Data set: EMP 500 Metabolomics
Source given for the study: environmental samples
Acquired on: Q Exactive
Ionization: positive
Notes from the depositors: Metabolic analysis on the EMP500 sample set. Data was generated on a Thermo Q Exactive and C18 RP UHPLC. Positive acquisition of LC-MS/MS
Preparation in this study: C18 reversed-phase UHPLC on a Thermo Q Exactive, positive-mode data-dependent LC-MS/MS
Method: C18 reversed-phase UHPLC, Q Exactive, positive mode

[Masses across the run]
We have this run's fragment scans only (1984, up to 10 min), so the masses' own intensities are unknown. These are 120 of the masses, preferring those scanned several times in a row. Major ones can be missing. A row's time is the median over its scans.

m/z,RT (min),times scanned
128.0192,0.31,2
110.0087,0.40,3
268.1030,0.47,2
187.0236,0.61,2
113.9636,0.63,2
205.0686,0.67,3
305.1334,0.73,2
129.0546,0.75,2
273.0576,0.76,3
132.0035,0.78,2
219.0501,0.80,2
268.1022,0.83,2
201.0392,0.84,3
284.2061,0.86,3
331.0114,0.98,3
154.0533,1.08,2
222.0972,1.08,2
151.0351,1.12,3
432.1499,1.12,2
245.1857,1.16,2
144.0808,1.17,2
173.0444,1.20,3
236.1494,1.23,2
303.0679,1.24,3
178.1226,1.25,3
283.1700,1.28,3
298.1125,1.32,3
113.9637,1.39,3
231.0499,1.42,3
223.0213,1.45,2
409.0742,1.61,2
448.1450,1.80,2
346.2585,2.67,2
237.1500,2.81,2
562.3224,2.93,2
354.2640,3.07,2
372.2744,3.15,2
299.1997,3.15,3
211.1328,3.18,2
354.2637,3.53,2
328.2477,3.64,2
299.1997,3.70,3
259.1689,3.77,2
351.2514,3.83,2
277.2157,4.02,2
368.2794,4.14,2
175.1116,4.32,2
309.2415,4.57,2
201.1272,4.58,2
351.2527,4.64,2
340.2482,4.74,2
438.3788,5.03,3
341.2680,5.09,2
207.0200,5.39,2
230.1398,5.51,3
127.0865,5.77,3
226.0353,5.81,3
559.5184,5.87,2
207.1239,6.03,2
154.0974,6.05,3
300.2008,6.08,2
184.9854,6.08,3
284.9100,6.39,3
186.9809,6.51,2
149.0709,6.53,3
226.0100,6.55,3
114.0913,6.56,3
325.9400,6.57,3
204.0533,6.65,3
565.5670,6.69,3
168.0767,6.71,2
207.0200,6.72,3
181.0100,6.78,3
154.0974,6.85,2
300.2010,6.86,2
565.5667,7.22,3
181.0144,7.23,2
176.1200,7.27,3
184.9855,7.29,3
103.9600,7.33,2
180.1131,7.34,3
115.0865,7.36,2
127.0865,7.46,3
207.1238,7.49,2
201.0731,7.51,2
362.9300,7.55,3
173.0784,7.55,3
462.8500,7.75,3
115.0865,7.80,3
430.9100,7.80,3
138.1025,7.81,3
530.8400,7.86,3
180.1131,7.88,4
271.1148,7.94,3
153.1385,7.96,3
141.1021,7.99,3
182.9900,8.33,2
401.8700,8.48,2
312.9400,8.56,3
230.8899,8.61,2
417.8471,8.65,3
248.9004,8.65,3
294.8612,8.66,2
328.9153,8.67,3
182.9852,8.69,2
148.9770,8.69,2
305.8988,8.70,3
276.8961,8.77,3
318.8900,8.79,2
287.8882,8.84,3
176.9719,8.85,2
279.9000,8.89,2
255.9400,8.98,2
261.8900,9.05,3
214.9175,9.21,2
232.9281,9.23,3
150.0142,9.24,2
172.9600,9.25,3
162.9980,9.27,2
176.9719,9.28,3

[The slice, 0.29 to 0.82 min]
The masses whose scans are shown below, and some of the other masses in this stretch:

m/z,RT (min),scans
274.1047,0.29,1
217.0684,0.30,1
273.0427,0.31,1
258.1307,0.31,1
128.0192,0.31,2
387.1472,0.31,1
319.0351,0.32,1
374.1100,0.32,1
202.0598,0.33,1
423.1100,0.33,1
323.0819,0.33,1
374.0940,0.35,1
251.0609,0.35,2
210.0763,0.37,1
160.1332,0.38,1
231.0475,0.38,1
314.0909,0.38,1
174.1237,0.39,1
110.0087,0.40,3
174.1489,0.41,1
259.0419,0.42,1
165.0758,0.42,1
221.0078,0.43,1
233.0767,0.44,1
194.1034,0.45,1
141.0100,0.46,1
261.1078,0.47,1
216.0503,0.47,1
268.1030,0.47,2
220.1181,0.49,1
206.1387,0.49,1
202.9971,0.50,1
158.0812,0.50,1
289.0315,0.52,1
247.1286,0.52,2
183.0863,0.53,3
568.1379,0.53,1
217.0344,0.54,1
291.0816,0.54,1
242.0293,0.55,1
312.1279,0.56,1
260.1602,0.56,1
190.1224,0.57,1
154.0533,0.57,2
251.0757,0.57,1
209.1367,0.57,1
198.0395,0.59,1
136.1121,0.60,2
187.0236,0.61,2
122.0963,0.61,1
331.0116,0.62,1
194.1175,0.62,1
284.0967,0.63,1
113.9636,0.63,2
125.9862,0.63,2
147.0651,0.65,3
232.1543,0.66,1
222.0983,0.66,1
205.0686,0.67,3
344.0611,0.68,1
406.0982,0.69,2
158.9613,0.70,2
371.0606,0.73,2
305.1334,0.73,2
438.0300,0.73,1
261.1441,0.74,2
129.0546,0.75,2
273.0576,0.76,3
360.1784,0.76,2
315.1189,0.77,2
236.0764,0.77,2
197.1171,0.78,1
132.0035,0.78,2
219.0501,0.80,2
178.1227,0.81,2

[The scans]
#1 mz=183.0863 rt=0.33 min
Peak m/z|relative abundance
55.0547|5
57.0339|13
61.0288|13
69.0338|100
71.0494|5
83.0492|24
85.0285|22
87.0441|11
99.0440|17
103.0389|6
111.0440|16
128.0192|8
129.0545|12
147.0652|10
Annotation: Formula C6H14O6, ion [M+H]+. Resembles Mannitol (OCC(O)C(O)C(O)C(O)CO) but not peak for peak; possibly an isomer.
Peak assignments:
  147.0652 C6H11O4+
  129.0545 C6H9O3+
  111.0440 C6H7O2+
  103.0389 C4H7O3+
  99.0440 C5H7O2+
  87.0441 C4H7O2+
  85.0285 C4H5O2+
  83.0492 C5H7O+
  71.0494 C4H7O+
  69.0338 C4H5O+
  61.0288 C2H5O2+
  57.0339 C3H5O+
  55.0547 C4H7+

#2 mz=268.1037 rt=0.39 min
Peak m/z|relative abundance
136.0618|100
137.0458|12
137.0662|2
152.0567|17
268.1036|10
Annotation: [M+H]+ of C10H13N5O4; best candidate, uncertain: Adenosine, Nc1ncnc2c1ncn2C1OC(CO)C(O)C1O. Estimated probability 0.68. Class: Purine nucleosides.
Peak assignments:
  268.1036 C10H14N5O4+ (precursor)
  152.0567 C5H6N5O+
  137.0458 C5H5N4O+
  136.0618 C5H6N5+
Structure candidates for C10H13N5O4 [M+H]+, most likely first:
  Adenosine, Nc1ncnc2c1ncn2C1OC(CO)C(O)C1O: 68%
  not listed: 32%

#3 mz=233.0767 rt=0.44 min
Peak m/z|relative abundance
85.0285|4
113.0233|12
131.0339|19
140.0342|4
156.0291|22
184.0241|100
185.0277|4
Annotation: Likely formula C8H9NO6 ([M+NH4]+, ion C8H13N2O6+). Estimated probability 0.95.
Peak assignments:
  184.0241 C7H6NO5+
  156.0291 C6H6NO4+
  140.0342 C6H6NO3+
  131.0339 C5H7O4+
  113.0233 C5H5O3+

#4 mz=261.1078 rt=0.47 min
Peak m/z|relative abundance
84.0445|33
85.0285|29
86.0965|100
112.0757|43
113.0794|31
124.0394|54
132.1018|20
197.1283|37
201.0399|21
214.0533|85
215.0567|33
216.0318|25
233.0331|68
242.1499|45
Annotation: Ion formula probably C10H17N2O6+. The call may need more than this one scan. Estimated probability 0.59.
Peak assignments:
  201.0399 C8H9O6+
  132.1018 C6H14NO2+
  124.0394 C6H6NO2+
  112.0757 C6H10NO+
  86.0965 C5H12N+
  85.0285 C4H5O2+
  84.0445 C4H6NO+

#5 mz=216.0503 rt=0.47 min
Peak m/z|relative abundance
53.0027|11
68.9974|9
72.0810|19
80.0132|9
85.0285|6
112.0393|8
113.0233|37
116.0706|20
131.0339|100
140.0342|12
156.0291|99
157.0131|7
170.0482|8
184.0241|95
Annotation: Comes out with scan 3, and the two masses fit one molecule, C8H9NO6, as [M+NH4]+ there and [M+H]+ here. So this ion is probably C8H10NO6+.
Peak assignments:
  184.0241 C7H6NO5+
  157.0131 C6H5O5+
  156.0291 C6H6NO4+
  140.0342 C6H6NO3+
  131.0339 C5H7O4+
  116.0706 C5H10NO2+
  113.0233 C5H5O3+
  112.0393 C5H6NO2+
  85.0285 C4H5O2+
  80.0132 C4H2NO+
  68.9974 C3HO2+
  53.0027 C3HO+

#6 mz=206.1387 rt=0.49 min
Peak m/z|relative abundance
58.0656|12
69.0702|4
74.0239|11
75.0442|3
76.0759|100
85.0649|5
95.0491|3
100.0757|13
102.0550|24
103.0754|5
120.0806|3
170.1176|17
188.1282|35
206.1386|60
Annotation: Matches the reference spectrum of Dexpanthenol. Formula C9H19NO4, ion [M+H]+, structure CC(C)(CO)C(O)C(=O)NCCCO.
Peak assignments:
  206.1386 C9H20NO4+ (precursor)
  188.1282 C9H18NO3+
  170.1176 C9H16NO2+
  103.0754 C5H11O2+
  102.0550 C4H8NO2+
  95.0491 C6H7O+
  85.0649 C5H9O+
  76.0759 C3H10NO+
  74.0239 C2H4NO2+
  69.0702 C5H9+
  58.0656 C3H8N+

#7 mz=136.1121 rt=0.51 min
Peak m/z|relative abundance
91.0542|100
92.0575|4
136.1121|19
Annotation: Composition C9H14N+; not identified further. Estimated probability 1.00.
Peak assignments:
  136.1121 C9H14N+ (precursor)
  91.0542 C7H7+

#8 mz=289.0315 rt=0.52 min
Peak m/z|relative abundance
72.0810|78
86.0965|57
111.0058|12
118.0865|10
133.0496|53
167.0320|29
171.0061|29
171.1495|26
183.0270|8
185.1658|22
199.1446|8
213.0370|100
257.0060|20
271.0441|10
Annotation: Losses from the precursor: CH4O to 257.0060. Fragments with one fitting formula: 86.0965 C5H12N+, 72.0810 C4H10N+. Possible markers: 86.0965 (leucine or isoleucine immonium).

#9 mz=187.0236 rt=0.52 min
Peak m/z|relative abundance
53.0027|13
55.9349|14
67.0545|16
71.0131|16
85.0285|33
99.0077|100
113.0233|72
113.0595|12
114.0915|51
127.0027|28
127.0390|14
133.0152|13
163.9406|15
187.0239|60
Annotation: Ion formula probably C7H7O6+. Estimated probability 0.76.
Peak assignments:
  187.0239 C7H7O6+ (precursor)
  127.0027 C5H3O4+
  113.0233 C5H5O3+
  99.0077 C4H3O3+
  85.0285 C4H5O2+
  71.0131 C3H3O2+
  53.0027 C3HO+

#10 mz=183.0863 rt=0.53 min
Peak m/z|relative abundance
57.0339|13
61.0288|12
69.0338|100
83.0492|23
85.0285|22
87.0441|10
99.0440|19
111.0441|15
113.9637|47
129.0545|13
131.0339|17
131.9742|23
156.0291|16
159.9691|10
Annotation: Likely formula C6H14O6 ([M+H]+, ion C6H15O6+). Estimated probability 0.98.
Peak assignments:
  131.0339 C5H7O4+
  129.0545 C6H9O3+
  111.0441 C6H7O2+
  99.0440 C5H7O2+
  87.0441 C4H7O2+
  85.0285 C4H5O2+
  83.0492 C5H7O+
  69.0338 C4H5O+
  61.0288 C2H5O2+
  57.0339 C3H5O+
Structure candidates for C6H14O6 [M+H]+, most likely first:
  Mannitol, OCC(O)C(O)C(O)C(O)CO: 40%
  not listed: 60%

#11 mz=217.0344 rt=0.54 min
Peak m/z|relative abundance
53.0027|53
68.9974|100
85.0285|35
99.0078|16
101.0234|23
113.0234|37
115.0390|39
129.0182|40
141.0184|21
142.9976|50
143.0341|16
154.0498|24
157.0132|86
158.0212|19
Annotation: Ion formula probably C8H9O7+. Estimated probability 0.59.
Peak assignments:
  158.0212 C6H6O5+•
  157.0132 C6H5O5+
  143.0341 C6H7O4+
  142.9976 C5H3O5+
  141.0184 C6H5O4+
  129.0182 C5H5O4+
  115.0390 C5H7O3+
  113.0234 C5H5O3+
  101.0234 C4H5O3+
  99.0078 C4H3O3+
  85.0285 C4H5O2+
  68.9974 C3HO2+
  53.0027 C3HO+
Structure candidates for C8H8O7 [M+H]+, most likely first:
  [(3R,4R)-4-acetyloxy-2,5-dioxooxolan-3-yl] acetate, CC(=O)OC1C(=O)OC(=O)C1OC(C)=O: 4%
  dimethyl (2S)-4-hydroxy-5-oxo-2H-furan-2,3-dicarboxylate, COC(=O)C1=C(O)C(=O)OC1C(=O)OC: 4%
  [3-(formyloxymethyl)-2,5-dioxooxolan-3-yl]methyl formate, O=COCC1(COC=O)CC(=O)OC1=O: 4%
  not listed: 88%

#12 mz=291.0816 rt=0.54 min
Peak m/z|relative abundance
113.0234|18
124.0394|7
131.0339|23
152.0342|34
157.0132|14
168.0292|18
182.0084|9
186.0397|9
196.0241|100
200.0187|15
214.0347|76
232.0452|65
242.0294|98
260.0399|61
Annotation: Composition C10H15N2O8+; not identified further. Estimated probability 0.98.
Peak assignments:
  260.0399 C9H10NO8+
  242.0294 C9H8NO7+
  232.0452 C8H10NO7+
  214.0347 C8H8NO6+
  200.0187 C7H6NO6+
  196.0241 C8H6NO5+
  186.0397 C7H8NO5+
  182.0084 C7H4NO5+
  168.0292 C7H6NO4+
  157.0132 C6H5O5+
  152.0342 C7H6NO3+
  131.0339 C5H7O4+
  124.0394 C6H6NO2+
  113.0234 C5H5O3+

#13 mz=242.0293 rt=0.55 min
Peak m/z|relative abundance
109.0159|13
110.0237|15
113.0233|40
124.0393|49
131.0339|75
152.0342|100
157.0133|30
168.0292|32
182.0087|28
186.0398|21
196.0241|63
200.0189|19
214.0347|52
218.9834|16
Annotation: Composition C9H8NO7+; not identified further. Estimated probability 0.95.
Peak assignments:
  214.0347 C8H8NO6+
  200.0189 C7H6NO6+
  196.0241 C8H6NO5+
  186.0398 C7H8NO5+
  182.0087 C7H4NO5+
  168.0292 C7H6NO4+
  157.0133 C6H5O5+
  152.0342 C7H6NO3+
  124.0393 C6H6NO2+
  113.0233 C5H5O3+
  110.0237 C5H4NO2+
  109.0159 C5H3NO2+•

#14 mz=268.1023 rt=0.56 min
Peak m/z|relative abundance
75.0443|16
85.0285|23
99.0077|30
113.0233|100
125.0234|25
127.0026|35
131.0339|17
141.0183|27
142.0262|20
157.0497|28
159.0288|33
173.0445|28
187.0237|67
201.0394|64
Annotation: Likely formula C9H14O8 ([M+NH4]+, ion C9H18NO8+). Estimated probability 0.98.
Peak assignments:
  201.0394 C8H9O6+
  187.0237 C7H7O6+
  173.0445 C7H9O5+
  159.0288 C6H7O5+
  157.0497 C7H9O4+
  142.0262 C6H6O4+•
  141.0183 C6H5O4+
  131.0339 C5H7O4+
  127.0026 C5H3O4+
  125.0234 C6H5O3+
  113.0233 C5H5O3+
  99.0077 C4H3O3+
  85.0285 C4H5O2+
  75.0443 C3H7O2+

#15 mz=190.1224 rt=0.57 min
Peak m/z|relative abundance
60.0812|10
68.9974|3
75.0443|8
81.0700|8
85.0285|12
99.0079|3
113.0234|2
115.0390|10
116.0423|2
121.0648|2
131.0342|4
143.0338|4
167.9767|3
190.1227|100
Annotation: Ion formula probably C12H16NO+.

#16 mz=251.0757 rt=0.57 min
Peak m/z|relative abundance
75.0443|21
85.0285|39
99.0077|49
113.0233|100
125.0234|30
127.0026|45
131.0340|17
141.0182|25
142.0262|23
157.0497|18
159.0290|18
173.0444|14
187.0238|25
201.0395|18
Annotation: Likely formula C9H14O8 ([M+H]+, ion C9H15O8+). Estimated probability 0.98.
Peak assignments:
  201.0395 C8H9O6+
  187.0238 C7H7O6+
  173.0444 C7H9O5+
  159.0290 C6H7O5+
  157.0497 C7H9O4+
  142.0262 C6H6O4+•
  141.0182 C6H5O4+
  131.0340 C5H7O4+
  127.0026 C5H3O4+
  125.0234 C6H5O3+
  113.0233 C5H5O3+
  99.0077 C4H3O3+
  85.0285 C4H5O2+
  75.0443 C3H7O2+

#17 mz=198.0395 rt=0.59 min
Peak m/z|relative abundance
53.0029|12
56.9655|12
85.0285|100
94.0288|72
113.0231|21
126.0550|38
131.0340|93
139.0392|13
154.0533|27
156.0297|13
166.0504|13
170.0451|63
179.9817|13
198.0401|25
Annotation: Likely formula C8H7NO5 ([M+H]+, ion C8H8NO5+). Estimated probability 0.78.
Peak assignments:
  198.0401 C8H8NO5+ (precursor)
  170.0451 C7H8NO4+
  156.0297 C6H6NO4+
  139.0392 C7H7O3+
  131.0340 C5H7O4+
  126.0550 C6H8NO2+
  113.0231 C5H5O3+
  94.0288 C5H4NO+
  85.0285 C4H5O2+
  53.0029 C3HO+
Structure candidates for C8H7NO5 [M+H]+, most likely first:
  5-Nitrovanillin, COc1cc(C=O)cc([N+](=O)[O-])c1O: 13%
  not listed: 87%

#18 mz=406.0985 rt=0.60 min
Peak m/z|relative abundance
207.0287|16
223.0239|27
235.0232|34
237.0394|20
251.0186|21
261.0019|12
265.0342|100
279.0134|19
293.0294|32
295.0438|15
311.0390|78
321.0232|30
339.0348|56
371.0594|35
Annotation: Likely formula C15H16O12 ([M+NH4]+, ion C15H20NO12+). Estimated probability 0.99.
Peak assignments:
  371.0594 C15H15O11+
  339.0348 C14H11O10+
  321.0232 C14H9O9+
  311.0390 C13H11O9+
  295.0438 C13H11O8+
  293.0294 C13H9O8+
  279.0134 C12H7O8+
  265.0342 C12H9O7+
  237.0394 C11H9O6+
  223.0239 C10H7O6+
  207.0287 C10H7O5+

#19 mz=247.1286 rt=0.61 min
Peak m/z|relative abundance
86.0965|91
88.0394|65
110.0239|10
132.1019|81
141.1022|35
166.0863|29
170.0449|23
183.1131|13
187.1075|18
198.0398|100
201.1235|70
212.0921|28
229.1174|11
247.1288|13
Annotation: [M+H]+ of C10H18N2O5; a weak lead is aspartylleucine, CC(C)CC(NC(=O)C(N)CC(=O)O)C(=O)O or something close to it. Estimated probability 0.58.
Peak assignments:
  247.1288 C10H19N2O5+ (precursor)
  229.1174 C10H17N2O4+
  212.0921 C10H14NO4+
  201.1235 C9H17N2O3+
  187.1075 C8H15N2O3+
  183.1131 C9H15N2O2+
  170.0449 C7H8NO4+
  166.0863 C9H12NO2+
  141.1022 C7H13N2O+
  132.1019 C6H14NO2+
  110.0239 C5H4NO2+
  88.0394 C3H6NO2+
  86.0965 C5H12N+

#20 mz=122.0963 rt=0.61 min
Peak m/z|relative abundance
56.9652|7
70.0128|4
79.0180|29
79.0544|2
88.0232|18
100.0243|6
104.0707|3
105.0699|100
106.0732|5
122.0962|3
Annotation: Composition C8H12N+; not identified further. May be an in-source fragment. Estimated probability 0.97.
Peak assignments:
  122.0962 C8H12N+ (precursor)
  105.0699 C8H9+

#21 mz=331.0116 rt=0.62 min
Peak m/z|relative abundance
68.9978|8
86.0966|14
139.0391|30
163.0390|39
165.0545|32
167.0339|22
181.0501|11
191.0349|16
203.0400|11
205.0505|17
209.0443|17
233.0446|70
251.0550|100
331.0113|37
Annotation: Losses from the precursor: SO3 to 251.0550. Fragments with one fitting formula: 139.0391 C7H7O3+, 86.0966 C5H12N+.

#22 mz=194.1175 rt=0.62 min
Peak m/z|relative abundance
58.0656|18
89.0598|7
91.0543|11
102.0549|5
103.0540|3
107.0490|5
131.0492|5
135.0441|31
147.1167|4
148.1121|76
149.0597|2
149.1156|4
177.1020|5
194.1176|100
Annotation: Likely formula C11H15NO2 ([M+H]+, ion C11H16NO2+). Estimated probability 0.94.
Peak assignments:
  194.1176 C11H16NO2+ (precursor)
  148.1121 C10H14N+
  135.0441 C8H7O2+
  131.0492 C9H7O+
  107.0490 C7H7O+
  102.0549 C4H8NO2+
  91.0543 C7H7+
  58.0656 C3H8N+
Structure candidates for C11H15NO2 [M+H]+, most likely first:
  N,N-Dimethyl-phenylalanine, CN(C)C(Cc1ccccc1)C(=O)O: 35%
  not listed: 65%

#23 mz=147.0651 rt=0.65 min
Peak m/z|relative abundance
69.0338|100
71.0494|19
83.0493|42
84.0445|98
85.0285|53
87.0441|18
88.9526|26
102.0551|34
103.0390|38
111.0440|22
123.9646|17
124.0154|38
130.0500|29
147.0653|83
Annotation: Losses from the precursor: 2 H2O to 111.0440, C2H4O2 to 87.0441, CH2O2 + H2O to 83.0493. Fragments with one fitting formula: 103.0390 C4H7O3+, 102.0551 C4H8NO2+, 87.0441 C4H7O2+, 85.0285 C4H5O2+, 84.0445 C4H6NO+, 83.0493 C5H7O+, 71.0494 C4H7O+, 69.0338 C4H5O+. Possible markers: 84.0445 (glutamate or glutamine fragment).

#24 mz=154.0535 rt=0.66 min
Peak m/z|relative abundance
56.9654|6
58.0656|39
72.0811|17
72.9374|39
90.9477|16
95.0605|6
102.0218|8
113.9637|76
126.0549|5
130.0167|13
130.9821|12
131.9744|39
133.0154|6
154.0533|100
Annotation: Fragments with one fitting formula: 72.0811 C4H10N+, 58.0656 C3H8N+.

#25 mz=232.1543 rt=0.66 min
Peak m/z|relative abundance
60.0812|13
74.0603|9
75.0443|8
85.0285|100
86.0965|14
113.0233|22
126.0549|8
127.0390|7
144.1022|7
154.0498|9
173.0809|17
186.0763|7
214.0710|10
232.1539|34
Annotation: Fragments are those of a acylcarnitine. Mass fits CAR 4:0, C11H21NO4, as [M+H]+.
Peak assignments:
  232.1539 C11H22NO4+ (precursor)
  173.0809 C8H13O4+
  144.1022 C7H14NO2+
  127.0390 C6H7O3+
  126.0549 C6H8NO2+
  113.0233 C5H5O3+
  86.0965 C5H12N+
  85.0285 C4H5O2+
  75.0443 C3H7O2+
  74.0603 C3H8NO+
  60.0812 C3H10N+

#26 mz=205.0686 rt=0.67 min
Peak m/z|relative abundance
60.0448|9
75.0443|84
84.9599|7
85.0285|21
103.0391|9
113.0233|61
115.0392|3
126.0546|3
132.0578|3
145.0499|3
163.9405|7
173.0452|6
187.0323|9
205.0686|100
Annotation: [M+Na]+ of C6H14O6; probably Mannitol, OCC(O)C(O)C(O)C(O)CO or a near isomer. This ion alone may not settle the call. Estimated probability 0.75.
Peak assignments:
  205.0686 C6H14NaO6+ (precursor)
  113.0233 C5H5O3+
  103.0391 C4H7O3+
  85.0285 C4H5O2+
  75.0443 C3H7O2+

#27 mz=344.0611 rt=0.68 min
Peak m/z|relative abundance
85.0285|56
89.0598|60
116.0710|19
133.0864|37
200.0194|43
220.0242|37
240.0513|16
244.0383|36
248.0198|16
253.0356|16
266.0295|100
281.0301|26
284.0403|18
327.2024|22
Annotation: Losses from the precursor: C2H4O2 to 284.0403. Ranked ion formulas (unconfirmed): C13H14NO10+, score 0.84. Under C13H14NO10+: assigned product ions: 284.0403 C11H10NO8+, 281.0301 C12H9O8+, 266.0295 C11H8NO7+, 253.0356 C11H9O7+, 248.0198 C11H6NO6+, 240.0513 C10H10NO6+, 220.0242 C10H6NO5+, 200.0194 C7H6NO6+, 116.0710 C5H10NO2+, 89.0598 C4H9O2+, 85.0285 C4H5O2+.

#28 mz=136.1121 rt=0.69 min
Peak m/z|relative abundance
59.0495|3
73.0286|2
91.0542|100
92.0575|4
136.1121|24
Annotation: Composition C9H14N+; not identified further. Estimated probability 1.00.
Peak assignments:
  136.1121 C9H14N+ (precursor)
  91.0542 C7H7+

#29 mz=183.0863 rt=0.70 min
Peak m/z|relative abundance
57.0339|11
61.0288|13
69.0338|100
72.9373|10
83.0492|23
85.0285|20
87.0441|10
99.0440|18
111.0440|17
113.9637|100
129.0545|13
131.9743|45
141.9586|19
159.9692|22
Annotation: Likely formula C6H14O6 ([M+H]+, ion C6H15O6+). Estimated probability 1.00.
Peak assignments:
  129.0545 C6H9O3+
  111.0440 C6H7O2+
  99.0440 C5H7O2+
  87.0441 C4H7O2+
  85.0285 C4H5O2+
  83.0492 C5H7O+
  69.0338 C4H5O+
  61.0288 C2H5O2+
  57.0339 C3H5O+
Structure candidates for C6H14O6 [M+H]+, most likely first:
  Mannitol, OCC(O)C(O)C(O)C(O)CO: 40%
  not listed: 60%

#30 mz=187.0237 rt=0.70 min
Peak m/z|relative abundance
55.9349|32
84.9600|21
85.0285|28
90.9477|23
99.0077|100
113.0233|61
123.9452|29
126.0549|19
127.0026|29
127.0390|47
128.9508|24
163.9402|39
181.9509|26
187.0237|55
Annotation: Ion formula probably C7H7O6+.

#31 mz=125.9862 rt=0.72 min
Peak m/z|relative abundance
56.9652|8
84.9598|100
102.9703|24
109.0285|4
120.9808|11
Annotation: Reads as calcium adduct ion (CaC3H4NO2+). Estimated probability 0.65.

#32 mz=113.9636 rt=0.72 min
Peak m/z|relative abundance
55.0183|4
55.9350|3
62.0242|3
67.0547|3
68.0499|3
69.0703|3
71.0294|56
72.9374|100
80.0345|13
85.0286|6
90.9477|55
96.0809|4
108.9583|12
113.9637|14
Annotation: Reads as iron adduct ion (FeC2H4NO+). Estimated probability 0.97.

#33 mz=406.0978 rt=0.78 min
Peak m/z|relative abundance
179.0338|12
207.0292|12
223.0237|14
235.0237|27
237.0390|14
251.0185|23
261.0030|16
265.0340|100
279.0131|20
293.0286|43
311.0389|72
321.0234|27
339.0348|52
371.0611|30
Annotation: Likely formula C15H16O12 ([M+NH4]+, ion C15H20NO12+). Estimated probability 0.99.
Peak assignments:
  371.0611 C15H15O11+
  339.0348 C14H11O10+
  321.0234 C14H9O9+
  311.0389 C13H11O9+
  293.0286 C13H9O8+
  279.0131 C12H7O8+
  265.0340 C12H9O7+
  237.0390 C11H9O6+
  223.0237 C10H7O6+
  207.0292 C10H7O5+
  179.0338 C9H7O4+

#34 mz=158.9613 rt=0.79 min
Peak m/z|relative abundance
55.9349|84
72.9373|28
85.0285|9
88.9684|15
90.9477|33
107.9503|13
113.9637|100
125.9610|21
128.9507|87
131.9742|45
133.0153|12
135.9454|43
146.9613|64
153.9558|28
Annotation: Reads as salt cluster ion. Estimated probability 0.80.

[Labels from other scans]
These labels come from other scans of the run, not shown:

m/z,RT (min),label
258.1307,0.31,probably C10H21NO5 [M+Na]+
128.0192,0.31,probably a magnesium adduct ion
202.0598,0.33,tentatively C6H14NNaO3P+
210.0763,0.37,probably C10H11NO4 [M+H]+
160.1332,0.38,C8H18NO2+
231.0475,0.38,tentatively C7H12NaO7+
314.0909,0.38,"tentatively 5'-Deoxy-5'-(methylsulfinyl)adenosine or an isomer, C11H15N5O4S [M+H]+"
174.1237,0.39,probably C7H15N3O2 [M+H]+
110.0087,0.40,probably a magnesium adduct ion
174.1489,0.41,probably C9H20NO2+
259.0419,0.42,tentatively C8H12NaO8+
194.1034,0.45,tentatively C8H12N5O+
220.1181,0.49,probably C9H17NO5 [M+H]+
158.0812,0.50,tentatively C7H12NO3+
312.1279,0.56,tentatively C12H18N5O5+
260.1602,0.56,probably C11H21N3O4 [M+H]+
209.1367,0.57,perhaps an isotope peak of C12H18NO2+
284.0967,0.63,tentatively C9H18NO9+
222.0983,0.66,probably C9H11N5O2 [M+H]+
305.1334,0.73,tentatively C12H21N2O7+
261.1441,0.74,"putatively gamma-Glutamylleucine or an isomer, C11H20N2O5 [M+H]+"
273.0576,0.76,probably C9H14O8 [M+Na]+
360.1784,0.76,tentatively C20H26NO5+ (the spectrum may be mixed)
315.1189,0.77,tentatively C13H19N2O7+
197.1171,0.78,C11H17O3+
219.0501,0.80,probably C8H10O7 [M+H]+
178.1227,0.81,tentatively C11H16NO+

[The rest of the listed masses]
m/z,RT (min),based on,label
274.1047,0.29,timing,probably [M+K]+ of the molecule that gives 258.1307 (C10H21NO5)
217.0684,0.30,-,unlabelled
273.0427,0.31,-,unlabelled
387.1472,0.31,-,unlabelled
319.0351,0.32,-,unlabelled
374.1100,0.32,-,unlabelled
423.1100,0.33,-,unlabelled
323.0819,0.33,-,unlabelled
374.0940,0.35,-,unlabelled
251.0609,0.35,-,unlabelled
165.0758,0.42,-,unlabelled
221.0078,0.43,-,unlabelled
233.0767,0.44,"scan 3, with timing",probably [M+NH4]+ of the molecule that gives 216.0503 (C8H9NO6)
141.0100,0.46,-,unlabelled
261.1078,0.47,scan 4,tentatively C10H17N2O6+
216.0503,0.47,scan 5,probably C8H9NO6 [M+H]+
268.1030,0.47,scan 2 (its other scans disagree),"tentatively Adenosine, C10H13N5O4 [M+H]+"
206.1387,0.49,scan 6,"putatively Dexpanthenol, C9H19NO4 [M+H]+"
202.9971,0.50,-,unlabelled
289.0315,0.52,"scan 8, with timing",probably [M+K]+ of the molecule that gives 251.0757 (C9H14O8)
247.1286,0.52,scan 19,"tentatively aspartylleucine or an isomer, C10H18N2O5 [M+H]+"
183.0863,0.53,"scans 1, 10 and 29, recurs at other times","tentatively Mannitol or an isomer, C6H14O6 [M+H]+ (perhaps background, or a peak's tail)"
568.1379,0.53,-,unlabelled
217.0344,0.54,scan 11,tentatively C8H9O7+
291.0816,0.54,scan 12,C10H15N2O8+
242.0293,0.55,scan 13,C9H8NO7+
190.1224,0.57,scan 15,tentatively C12H16NO+
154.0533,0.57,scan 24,unlabelled
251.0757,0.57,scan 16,probably C9H14O8 [M+H]+
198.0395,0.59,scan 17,probably C8H7NO5 [M+H]+
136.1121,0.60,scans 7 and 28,C9H14N+
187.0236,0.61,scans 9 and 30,tentatively C7H7O6+
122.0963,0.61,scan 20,probably C8H12N+
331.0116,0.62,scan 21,unlabelled
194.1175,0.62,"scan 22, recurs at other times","probably C11H15NO2 [M+H]+ (perhaps background, or a peak's tail)"
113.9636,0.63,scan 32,probably an iron adduct ion
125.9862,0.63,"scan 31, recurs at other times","probably a calcium adduct ion (perhaps background, or a peak's tail)"
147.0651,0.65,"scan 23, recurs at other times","unlabelled (perhaps background, or a peak's tail)"
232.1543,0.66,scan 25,"CAR 4:0, C11H21NO4 [M+H]+"
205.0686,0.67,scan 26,"likely Mannitol or an isomer, C6H14O6 [M+Na]+"
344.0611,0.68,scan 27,unlabelled
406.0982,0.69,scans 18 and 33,probably C15H16O12 [M+NH4]+
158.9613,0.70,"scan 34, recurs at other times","probably a salt cluster ion (perhaps background, or a peak's tail)"
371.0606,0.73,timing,probably [M+H-H2O]+ of the molecule that gives 406.0982 (C15H16O12)
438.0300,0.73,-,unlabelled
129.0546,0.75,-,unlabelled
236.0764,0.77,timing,probably [M+NH4]+ of the molecule that gives 219.0501 (C8H10O7)
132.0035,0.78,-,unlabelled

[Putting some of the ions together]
- At 0.31 min, 2 masses probably come from one molecule, C10H21NO5: 258.1307 [M+Na]+ and 274.1047 [M+K]+.
- At 0.47 min, 2 masses probably come from one molecule, C8H9NO6: 216.0503 [M+H]+ and 233.0767 [M+NH4]+.
- At 0.57 min, 2 masses probably come from one molecule, C9H14O8: 251.0757 [M+H]+ and 289.0315 [M+K]+.
- At 0.69 min, 2 masses probably come from one molecule, C15H16O12: 406.0982 [M+NH4]+ and 371.0606 [M+H-H2O]+.
- At 0.80 min, 2 masses probably come from one molecule, C8H10O7: 219.0501 [M+H]+ and 236.0764 [M+NH4]+.